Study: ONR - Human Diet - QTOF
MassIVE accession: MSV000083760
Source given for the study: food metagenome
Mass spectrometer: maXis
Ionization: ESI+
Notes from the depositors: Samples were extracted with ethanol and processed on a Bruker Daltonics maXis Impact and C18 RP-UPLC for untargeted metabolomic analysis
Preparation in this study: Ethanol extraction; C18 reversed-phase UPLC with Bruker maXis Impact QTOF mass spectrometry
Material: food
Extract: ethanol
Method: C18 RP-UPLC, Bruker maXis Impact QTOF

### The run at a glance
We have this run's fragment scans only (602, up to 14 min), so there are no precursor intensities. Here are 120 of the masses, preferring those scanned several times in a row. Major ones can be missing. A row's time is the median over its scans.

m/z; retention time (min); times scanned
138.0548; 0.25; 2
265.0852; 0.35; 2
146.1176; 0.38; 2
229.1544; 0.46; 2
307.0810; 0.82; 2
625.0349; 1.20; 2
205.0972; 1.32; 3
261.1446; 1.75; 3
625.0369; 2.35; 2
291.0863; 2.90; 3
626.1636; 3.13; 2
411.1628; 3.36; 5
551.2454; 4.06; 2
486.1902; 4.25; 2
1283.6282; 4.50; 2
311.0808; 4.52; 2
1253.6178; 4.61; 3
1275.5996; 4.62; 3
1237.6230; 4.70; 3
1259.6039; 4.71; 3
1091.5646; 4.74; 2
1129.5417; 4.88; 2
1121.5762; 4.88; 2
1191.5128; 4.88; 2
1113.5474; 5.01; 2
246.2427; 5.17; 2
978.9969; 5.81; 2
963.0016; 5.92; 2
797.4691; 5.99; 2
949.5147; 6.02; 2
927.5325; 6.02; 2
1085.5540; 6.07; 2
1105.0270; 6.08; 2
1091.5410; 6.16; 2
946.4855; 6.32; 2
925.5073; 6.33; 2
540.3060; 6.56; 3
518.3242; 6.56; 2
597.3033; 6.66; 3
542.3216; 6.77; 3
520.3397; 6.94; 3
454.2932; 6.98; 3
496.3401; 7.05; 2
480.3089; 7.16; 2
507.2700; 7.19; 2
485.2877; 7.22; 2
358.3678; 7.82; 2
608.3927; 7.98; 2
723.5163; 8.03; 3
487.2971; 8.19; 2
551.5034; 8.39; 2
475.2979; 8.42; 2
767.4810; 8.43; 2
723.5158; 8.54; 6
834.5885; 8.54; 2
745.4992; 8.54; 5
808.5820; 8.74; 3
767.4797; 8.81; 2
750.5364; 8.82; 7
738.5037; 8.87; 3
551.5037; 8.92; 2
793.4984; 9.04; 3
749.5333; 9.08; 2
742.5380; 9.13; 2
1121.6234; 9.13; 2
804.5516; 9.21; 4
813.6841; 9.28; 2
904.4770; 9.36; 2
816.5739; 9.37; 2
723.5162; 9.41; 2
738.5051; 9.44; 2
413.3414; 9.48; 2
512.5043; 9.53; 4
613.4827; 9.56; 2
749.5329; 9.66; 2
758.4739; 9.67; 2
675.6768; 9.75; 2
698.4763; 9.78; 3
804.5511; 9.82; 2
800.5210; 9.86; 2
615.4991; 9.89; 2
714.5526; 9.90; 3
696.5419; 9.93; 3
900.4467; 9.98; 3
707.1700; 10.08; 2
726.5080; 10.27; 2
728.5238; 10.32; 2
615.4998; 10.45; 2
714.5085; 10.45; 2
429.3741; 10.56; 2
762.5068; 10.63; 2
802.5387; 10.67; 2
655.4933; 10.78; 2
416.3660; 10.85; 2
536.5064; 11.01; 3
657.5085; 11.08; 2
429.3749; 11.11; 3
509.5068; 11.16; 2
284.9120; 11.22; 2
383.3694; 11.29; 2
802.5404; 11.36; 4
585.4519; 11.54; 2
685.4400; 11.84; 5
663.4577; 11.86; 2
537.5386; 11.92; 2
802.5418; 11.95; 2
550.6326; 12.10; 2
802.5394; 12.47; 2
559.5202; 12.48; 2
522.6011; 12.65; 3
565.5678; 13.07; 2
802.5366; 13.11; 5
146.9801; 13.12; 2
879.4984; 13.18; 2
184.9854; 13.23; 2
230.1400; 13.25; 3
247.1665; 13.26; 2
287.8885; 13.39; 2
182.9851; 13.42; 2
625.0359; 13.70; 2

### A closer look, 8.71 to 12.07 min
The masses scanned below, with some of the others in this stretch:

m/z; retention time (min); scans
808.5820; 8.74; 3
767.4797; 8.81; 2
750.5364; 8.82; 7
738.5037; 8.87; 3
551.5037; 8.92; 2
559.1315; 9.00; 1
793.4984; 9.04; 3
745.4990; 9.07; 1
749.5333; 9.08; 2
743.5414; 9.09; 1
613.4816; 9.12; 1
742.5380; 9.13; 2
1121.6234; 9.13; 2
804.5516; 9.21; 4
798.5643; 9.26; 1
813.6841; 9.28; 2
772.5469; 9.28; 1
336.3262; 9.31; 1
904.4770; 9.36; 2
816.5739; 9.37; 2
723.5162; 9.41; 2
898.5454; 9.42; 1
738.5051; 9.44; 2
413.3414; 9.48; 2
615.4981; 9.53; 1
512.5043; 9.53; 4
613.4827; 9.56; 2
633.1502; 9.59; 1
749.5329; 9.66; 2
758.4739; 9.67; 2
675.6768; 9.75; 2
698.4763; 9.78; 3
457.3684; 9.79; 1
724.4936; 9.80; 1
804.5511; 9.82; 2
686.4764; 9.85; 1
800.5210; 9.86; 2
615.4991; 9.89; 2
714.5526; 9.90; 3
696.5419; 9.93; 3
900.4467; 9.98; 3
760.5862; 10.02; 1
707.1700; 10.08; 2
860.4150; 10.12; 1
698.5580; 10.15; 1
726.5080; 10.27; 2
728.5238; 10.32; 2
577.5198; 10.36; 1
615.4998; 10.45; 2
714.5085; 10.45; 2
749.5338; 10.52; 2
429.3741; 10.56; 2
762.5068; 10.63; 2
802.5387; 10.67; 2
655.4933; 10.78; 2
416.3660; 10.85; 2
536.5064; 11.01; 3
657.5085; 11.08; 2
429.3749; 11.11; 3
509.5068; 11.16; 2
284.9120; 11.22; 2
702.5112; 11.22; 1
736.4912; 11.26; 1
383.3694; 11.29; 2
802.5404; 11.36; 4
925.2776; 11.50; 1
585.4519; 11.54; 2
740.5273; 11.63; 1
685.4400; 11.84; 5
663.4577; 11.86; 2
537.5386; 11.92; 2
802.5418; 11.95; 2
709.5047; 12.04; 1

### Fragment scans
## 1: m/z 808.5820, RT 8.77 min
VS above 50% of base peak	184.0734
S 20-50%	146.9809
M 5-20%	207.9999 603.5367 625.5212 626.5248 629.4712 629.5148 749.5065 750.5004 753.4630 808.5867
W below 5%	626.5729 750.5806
Ion formula probably C44H84NNaO8P+. Class: Glycerophospholipids. Another ion of the same compound would help confirm this.
Peaks:
  808.5867 precursor
  626.5729 C38H76NO5+
  625.5212 C41H69O4+
  603.5367 C39H71O4+

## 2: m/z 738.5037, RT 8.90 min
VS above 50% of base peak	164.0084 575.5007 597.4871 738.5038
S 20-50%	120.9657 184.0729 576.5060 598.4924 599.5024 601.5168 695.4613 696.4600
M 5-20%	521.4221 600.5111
The ion is C39H74NNaO8P+.
Peaks:
  738.5038 precursor
  696.4600 C36H68NNaO8P+
  695.4613 C37H69NaO8P+
  601.5168 C37H70NaO4+
  599.5024 C37H68NaO4+
  575.5007 C35H68NaO4+
  521.4221 C32H57O5+
  164.0084 C2H8NNaO4P+

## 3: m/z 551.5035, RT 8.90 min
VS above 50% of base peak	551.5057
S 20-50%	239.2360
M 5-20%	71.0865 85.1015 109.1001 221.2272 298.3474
The ion is C35H67O4+.

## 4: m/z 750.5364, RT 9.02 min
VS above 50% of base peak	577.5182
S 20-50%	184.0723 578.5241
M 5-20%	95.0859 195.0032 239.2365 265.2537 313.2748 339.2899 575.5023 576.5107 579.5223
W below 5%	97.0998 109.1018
Ion formula probably C40H78O10P+.

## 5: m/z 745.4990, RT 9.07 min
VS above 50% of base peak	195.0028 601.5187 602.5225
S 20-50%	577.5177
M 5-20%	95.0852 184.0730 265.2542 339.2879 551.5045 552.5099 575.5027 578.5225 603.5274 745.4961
Ion formula probably C38H75NaO10P+.
Peaks:
  745.4961 precursor
  601.5187 C37H70NaO4+
  551.5045 C35H67O4+
  339.2879 C19H40NaO3+
  195.0028 C3H9NaO6P+
  95.0852 C7H11+

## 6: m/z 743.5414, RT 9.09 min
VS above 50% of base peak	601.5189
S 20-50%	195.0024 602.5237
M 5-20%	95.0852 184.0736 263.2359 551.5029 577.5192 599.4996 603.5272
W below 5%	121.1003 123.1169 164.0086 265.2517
The ion is C41H77NO8P+. Class: Glycerophospholipids. The selected precursor is its M+1 isotope peak.

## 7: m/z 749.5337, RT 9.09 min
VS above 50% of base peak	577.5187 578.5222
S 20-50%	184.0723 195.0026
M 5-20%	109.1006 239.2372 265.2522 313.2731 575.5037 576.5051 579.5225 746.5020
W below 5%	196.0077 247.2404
C40H78O10P+; most likely C40H77O10P as [M+H]+. No structure assigned.

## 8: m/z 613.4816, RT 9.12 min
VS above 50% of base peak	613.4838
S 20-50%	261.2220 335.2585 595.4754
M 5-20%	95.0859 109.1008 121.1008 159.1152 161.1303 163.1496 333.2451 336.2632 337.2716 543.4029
Ion formula probably C39H65O5+.
Peaks:
  613.4838 precursor
  595.4754 C39H63O4+
  543.4029 C34H55O5+
  335.2585 C21H35O3+
  261.2220 C18H29O+
  121.1008 C9H13+
  109.1008 C8H13+
  95.0859 C7H11+

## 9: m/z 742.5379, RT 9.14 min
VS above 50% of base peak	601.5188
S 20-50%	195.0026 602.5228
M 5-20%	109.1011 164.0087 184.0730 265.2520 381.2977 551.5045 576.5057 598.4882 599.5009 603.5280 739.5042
The ion is C41H77NO8P+.

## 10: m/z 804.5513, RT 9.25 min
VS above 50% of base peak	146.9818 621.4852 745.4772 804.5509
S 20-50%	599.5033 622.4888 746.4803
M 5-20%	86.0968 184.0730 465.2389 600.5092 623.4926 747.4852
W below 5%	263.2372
A weak lead: PC 36:4, C44H80NO8P, [M+Na]+.
Peaks:
  804.5509 precursor
  745.4772 C41H71NaO8P+
  263.2372 C18H31O+
  146.9818 C2H5NaO4P+
  86.0968 C5H12N+

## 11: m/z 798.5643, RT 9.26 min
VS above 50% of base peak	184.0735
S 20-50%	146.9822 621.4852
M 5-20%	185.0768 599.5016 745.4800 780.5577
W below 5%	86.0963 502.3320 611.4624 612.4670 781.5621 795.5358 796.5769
[M+H]+ of PC 36:4;O, C44H80NO9P.
Peaks:
  780.5577 C44H79NO8P+
  621.4852 C34H70O7P+
  184.0735 C5H15NO4P+

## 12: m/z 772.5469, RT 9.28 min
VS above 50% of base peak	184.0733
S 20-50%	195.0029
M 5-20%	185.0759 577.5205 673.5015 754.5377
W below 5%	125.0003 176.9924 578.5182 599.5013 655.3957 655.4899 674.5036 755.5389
A weak lead: PC 34:3;O, C42H78NO9P, [M+H]+. This scan alone may not settle the call.
Peaks:
  754.5377 C42H77NO8P+
  577.5205 C37H69O4+
  184.0733 C5H15NO4P+

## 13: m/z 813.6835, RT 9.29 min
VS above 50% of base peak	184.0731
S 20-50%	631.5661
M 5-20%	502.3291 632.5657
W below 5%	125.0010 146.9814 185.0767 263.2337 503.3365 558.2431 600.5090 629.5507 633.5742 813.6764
SM 42:2;O2, C47H93N2O6P, [M+H]+; sphingomyelin by its class-specific fragments.
Peaks:
  813.6764 precursor
  502.3291 C26H49NO6P+
  184.0731 C5H15NO4P+

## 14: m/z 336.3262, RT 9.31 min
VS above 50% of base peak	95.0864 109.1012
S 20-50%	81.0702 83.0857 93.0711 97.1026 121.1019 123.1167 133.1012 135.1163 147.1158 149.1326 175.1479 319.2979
C22H42NO+; most likely C22H41NO as [M+H]+. No structure assigned.
Peaks:
  175.1479 C13H19+
  149.1326 C11H17+
  135.1163 C10H15+
  133.1012 C10H13+
  123.1167 C9H15+
  121.1019 C9H13+
  109.1012 C8H13+
  95.0864 C7H11+
  83.0857 C6H11+
  81.0702 C6H9+

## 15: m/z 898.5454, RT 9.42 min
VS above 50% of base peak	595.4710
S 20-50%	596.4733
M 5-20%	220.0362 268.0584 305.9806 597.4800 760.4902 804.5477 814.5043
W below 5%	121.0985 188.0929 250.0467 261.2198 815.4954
Ion formula probably C47H81NO13P+.
Peaks:
  814.5043 C46H73NO9P+
  268.0584 C8H15NO7P+
  188.0929 C8H14NO4+

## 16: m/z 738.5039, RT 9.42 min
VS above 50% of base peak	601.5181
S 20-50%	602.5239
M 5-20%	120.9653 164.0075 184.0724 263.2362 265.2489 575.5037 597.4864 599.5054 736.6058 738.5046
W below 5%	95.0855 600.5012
Ion formula probably C39H74NNaO8P+. Class: Glycerophospholipids.
Peaks:
  738.5046 precursor
  601.5181 C37H70NaO4+
  600.5012 C38H66NO4+
  164.0075 C6H5NaO4+•
  95.0855 C7H11+

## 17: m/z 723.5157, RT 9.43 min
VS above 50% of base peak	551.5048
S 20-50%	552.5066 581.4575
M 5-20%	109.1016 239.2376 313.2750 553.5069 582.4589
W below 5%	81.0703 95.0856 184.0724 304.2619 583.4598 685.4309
C38H76O10P+; most likely C38H75O10P as [M+H]+. No structure assigned. Class: Glycerophospholipids.
Peaks:
  581.4575 C31H66O7P+
  551.5048 C35H67O4+
  313.2750 C19H37O3+
  239.2376 C16H31O+
  109.1016 C8H13+
  95.0856 C7H11+
  81.0703 C6H9+

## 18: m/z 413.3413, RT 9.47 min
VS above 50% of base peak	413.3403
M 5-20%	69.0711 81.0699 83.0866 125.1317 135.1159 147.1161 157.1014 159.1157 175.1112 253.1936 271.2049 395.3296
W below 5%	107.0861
The ion is C28H45O2+. This scan alone may not settle the call.

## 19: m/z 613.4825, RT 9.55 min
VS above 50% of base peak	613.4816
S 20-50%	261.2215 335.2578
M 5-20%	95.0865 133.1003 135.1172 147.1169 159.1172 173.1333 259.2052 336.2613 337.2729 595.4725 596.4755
The ion is C39H65O5+. Class: Glycerolipids.
Peaks:
  613.4816 precursor
  595.4725 C39H63O4+
  337.2729 C21H37O3+
  335.2578 C21H35O3+
  261.2215 C18H29O+
  259.2052 C18H27O+
  173.1333 C13H17+
  159.1172 C12H15+
  147.1169 C11H15+
  135.1172 C10H15+
  95.0865 C7H11+

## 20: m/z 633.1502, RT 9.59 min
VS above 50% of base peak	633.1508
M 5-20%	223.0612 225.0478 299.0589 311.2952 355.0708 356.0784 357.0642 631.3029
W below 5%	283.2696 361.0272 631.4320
Likely siloxane background ion. This scan alone may not settle the call.

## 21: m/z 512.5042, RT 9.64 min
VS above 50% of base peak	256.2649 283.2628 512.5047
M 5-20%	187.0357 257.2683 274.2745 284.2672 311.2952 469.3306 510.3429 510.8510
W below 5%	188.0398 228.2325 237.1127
The ion is C32H66NO3+. This scan alone may not settle the call.
Peaks:
  512.5047 precursor
  311.2952 C20H39O2+
  283.2628 C18H35O2+
  274.2745 C16H36NO2+
  256.2649 C16H34NO+
  228.2325 C14H30NO+

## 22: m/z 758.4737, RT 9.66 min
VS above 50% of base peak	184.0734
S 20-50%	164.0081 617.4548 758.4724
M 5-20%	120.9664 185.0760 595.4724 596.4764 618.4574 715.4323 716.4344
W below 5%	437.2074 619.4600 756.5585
The ion is C41H70NNaO8P+. Class: Glycerophospholipids.
Peaks:
  758.4724 precursor
  715.4323 C39H65NaO8P+
  617.4548 C39H62NaO4+
  437.2074 C21H35NaO6P+
  164.0081 C2H8NNaO4P+

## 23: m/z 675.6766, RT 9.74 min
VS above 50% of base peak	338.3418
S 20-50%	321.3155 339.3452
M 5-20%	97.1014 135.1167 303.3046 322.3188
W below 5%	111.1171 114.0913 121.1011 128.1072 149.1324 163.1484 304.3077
The ion is C44H87N2O2+. Class: Fatty Acyls.
Peaks:
  338.3418 C22H44NO+
  321.3155 C22H41O+
  303.3046 C22H39+
  149.1324 C11H17+
  135.1167 C10H15+
  111.1171 C8H15+
  97.1014 C7H13+

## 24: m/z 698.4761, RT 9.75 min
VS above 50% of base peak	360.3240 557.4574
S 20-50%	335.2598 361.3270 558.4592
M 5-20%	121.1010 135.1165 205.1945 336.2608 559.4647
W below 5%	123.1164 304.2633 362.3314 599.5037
phosphatidylethanolamine; PE 33:4; C38H68NO8P; [M+H]+.
Peaks:
  557.4574 C36H61O4+
  335.2598 C21H35O3+
  304.2633 C20H34NO+
  205.1945 C15H25+
  135.1165 C10H15+
  121.1010 C9H13+

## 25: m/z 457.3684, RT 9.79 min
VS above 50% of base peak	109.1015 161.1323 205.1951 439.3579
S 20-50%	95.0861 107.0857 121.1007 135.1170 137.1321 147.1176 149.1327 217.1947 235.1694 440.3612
C30H49O3+; most likely C30H48O3 as [M+H]+. No structure assigned.
Peaks:
  439.3579 C30H47O2+
  235.1694 C15H23O2+
  217.1947 C16H25+
  205.1951 C15H25+
  161.1323 C12H17+
  149.1327 C11H17+
  147.1176 C11H15+
  137.1321 C10H17+
  135.1170 C10H15+
  121.1007 C9H13+
  109.1015 C8H13+
  107.0857 C8H11+
  95.0861 C7H11+
Possible structures for C30H48O3 [M+H]+ (probability):
  Ganoderique acid Z, CC(=CCCC(C)C1CCC2(C)C3=C(CCC12C)C1(C)CCC(O)C(C)(C)C1CC3)C(=O)O 27%
  Alpha-Boswellic acid, CC1(C)CCC2(C)CCC3(C)C(=CCC4C5(C)CCC(O)C(C)(C(=O)O)C5CCC43C)C2C1 9%
  Bryonolic acid, CC1(C(=O)O)CCC2(C)CCC3(C)C4=C(CCC3(C)C2C1)C1(C)CCC(O)C(C)(C)C1CC4 4%
  something else 60%

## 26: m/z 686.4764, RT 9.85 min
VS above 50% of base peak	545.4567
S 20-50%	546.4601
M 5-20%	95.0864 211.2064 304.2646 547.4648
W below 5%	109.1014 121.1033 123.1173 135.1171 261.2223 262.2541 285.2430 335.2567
phosphatidylethanolamine; PE 32:3; C37H68NO8P; [M+H]+.
Peaks:
  545.4567 C35H61O4+
  304.2646 C20H34NO+
  285.2430 C17H33O3+
  211.2064 C14H27O+
  95.0864 C7H11+

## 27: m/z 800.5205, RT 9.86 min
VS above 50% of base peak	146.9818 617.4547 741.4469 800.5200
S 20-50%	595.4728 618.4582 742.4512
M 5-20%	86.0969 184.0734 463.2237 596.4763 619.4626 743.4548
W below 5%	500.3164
The ion is C44H76NNaO8P+. Class: Glycerophospholipids.
Peaks:
  800.5200 precursor
  741.4469 C41H67NaO8P+
  146.9818 C2H5NaO4P+
  86.0969 C5H12N+

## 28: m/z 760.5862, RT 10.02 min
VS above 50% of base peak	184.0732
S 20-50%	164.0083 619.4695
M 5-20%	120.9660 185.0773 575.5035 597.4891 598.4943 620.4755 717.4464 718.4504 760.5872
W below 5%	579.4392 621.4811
Probably PC 34:1, C42H82NO8P, as [M+H]+.
Peaks:
  760.5872 precursor
  619.4695 C34H68O7P+
  597.4891 C39H65O4+
  575.5035 C37H67O4+
  184.0732 C5H15NO4P+

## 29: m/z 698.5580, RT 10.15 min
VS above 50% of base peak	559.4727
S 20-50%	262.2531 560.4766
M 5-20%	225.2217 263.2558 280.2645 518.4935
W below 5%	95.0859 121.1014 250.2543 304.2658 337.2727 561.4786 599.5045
The ion is C40H76NO8+. Some main peaks are unassigned, so the spectrum may be mixed.

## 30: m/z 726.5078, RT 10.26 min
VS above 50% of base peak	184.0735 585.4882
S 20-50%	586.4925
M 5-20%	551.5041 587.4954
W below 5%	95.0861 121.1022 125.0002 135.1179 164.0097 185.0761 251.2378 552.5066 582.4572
The ion is C40H73NO8P+. Class: Glycerophospholipids.
Peaks:
  585.4882 C38H65O4+
  551.5041 C35H67O4+
  184.0735 C5H15NO4P+

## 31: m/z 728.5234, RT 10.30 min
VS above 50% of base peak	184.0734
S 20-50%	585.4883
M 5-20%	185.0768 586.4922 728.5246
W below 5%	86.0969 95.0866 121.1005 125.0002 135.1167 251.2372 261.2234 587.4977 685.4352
PC 32:3, C40H74NO8P, [M+H]+; phosphatidylcholine by its class-specific fragments.
Peaks:
  728.5246 precursor
  585.4883 C38H65O4+
  184.0734 C5H15NO4P+

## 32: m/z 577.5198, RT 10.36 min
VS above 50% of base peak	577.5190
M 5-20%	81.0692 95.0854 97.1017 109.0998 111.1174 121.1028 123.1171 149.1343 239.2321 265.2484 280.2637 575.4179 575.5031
Ion formula probably C37H69O4+. The call may need more than this one scan.

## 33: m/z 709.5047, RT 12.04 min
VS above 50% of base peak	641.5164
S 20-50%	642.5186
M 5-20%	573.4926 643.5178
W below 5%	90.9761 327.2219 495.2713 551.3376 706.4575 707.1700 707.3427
Ranked ion formulas (unconfirmed): C36H75N2O7P2+, score 0.12.

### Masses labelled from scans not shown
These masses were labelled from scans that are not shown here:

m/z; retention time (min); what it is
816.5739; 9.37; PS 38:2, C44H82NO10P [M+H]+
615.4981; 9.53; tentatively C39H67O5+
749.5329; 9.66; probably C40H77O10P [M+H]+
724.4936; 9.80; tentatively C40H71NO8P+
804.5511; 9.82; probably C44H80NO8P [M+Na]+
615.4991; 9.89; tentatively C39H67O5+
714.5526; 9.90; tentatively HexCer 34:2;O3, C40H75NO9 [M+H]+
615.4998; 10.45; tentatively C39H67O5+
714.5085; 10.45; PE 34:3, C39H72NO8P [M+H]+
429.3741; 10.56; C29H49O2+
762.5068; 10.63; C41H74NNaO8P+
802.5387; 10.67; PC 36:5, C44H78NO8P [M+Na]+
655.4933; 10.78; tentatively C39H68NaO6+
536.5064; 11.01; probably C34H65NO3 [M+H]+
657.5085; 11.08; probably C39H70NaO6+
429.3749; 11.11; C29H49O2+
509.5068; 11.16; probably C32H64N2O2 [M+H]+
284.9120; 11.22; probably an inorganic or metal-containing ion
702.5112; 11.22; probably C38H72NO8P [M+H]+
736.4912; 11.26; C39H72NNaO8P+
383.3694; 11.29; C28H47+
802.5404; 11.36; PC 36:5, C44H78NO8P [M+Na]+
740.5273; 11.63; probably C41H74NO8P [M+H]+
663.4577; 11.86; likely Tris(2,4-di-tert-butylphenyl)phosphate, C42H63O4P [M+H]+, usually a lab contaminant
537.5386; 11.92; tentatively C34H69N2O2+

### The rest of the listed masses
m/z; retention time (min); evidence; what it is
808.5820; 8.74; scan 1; tentatively C44H84NNaO8P+
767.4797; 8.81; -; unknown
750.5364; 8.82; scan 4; perhaps an isotope peak of C40H78O10P+
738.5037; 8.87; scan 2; C39H74NNaO8P+
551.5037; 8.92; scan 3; probably C35H67O4+
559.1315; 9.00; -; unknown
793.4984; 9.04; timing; probably [M+2Na-H]+ of the molecule that gives 749.5333 (C40H77O10P)
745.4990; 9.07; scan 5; tentatively C38H75NaO10P+
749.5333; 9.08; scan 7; probably C40H77O10P [M+H]+
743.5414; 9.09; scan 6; perhaps an isotope peak of C41H77NO8P+
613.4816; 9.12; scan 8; tentatively C39H65O5+
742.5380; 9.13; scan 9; probably C41H77NO8P+
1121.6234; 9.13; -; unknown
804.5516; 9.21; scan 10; tentatively PC 36:4, C44H80NO8P [M+Na]+
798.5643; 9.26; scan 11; PC 36:4;O, C44H80NO9P [M+H]+
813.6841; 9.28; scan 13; SM 42:2;O2, C47H93N2O6P [M+H]+
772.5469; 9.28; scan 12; tentatively PC 34:3;O, C42H78NO9P [M+H]+
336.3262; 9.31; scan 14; probably C22H41NO [M+H]+
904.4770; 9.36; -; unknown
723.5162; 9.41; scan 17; probably C38H75O10P [M+H]+
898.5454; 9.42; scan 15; tentatively C47H81NO13P+
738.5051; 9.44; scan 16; tentatively C39H74NNaO8P+
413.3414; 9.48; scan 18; probably C28H45O2+
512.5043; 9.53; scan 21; probably C32H66NO3+
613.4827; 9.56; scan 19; C39H65O5+
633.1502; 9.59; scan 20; probably a siloxane background ion
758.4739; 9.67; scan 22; C41H70NNaO8P+
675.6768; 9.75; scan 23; C44H87N2O2+
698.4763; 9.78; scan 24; PE 33:4, C38H68NO8P [M+H]+
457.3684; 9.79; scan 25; probably C30H48O3 [M+H]+
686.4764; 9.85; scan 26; PE 32:3, C37H68NO8P [M+H]+
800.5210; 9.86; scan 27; C44H76NNaO8P+
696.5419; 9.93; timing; probably [M+H-H2O]+ of the molecule that gives 714.5526 (tentatively HexCer 34:2;O3)
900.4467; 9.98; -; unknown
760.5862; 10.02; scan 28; likely PC 34:1, C42H82NO8P [M+H]+
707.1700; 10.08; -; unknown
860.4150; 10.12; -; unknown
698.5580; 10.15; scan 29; probably C40H76NO8+ (the spectrum may be mixed)
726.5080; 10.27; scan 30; C40H73NO8P+
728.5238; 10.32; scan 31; PC 32:3, C40H74NO8P [M+H]+
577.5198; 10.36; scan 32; tentatively C37H69O4+
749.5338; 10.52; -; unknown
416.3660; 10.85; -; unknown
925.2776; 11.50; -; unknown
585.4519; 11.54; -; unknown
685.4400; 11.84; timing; probably [M+Na]+ of the molecule that gives 663.4577 (likely Tris(2,4-di-tert-butylphenyl)phosphate), usually a lab contaminant
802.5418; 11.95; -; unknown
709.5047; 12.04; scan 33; unknown

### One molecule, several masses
- At 9.08 min, 2 masses probably come from one molecule, C40H77O10P: 749.5333 [M+H]+ and 793.4984 [M+2Na-H]+.
- At 9.90 min, 2 masses probably come from one molecule, tentatively HexCer 34:2;O3 (C40H75NO9): 714.5526 [M+H]+ and 696.5419 [M+H-H2O]+.
- At 11.86 min, 2 masses probably come from one molecule, likely Tris(2,4-di-tert-butylphenyl)phosphate (C42H63O4P), usually a lab contaminant: 663.4577 [M+H]+ and 685.4400 [M+Na]+.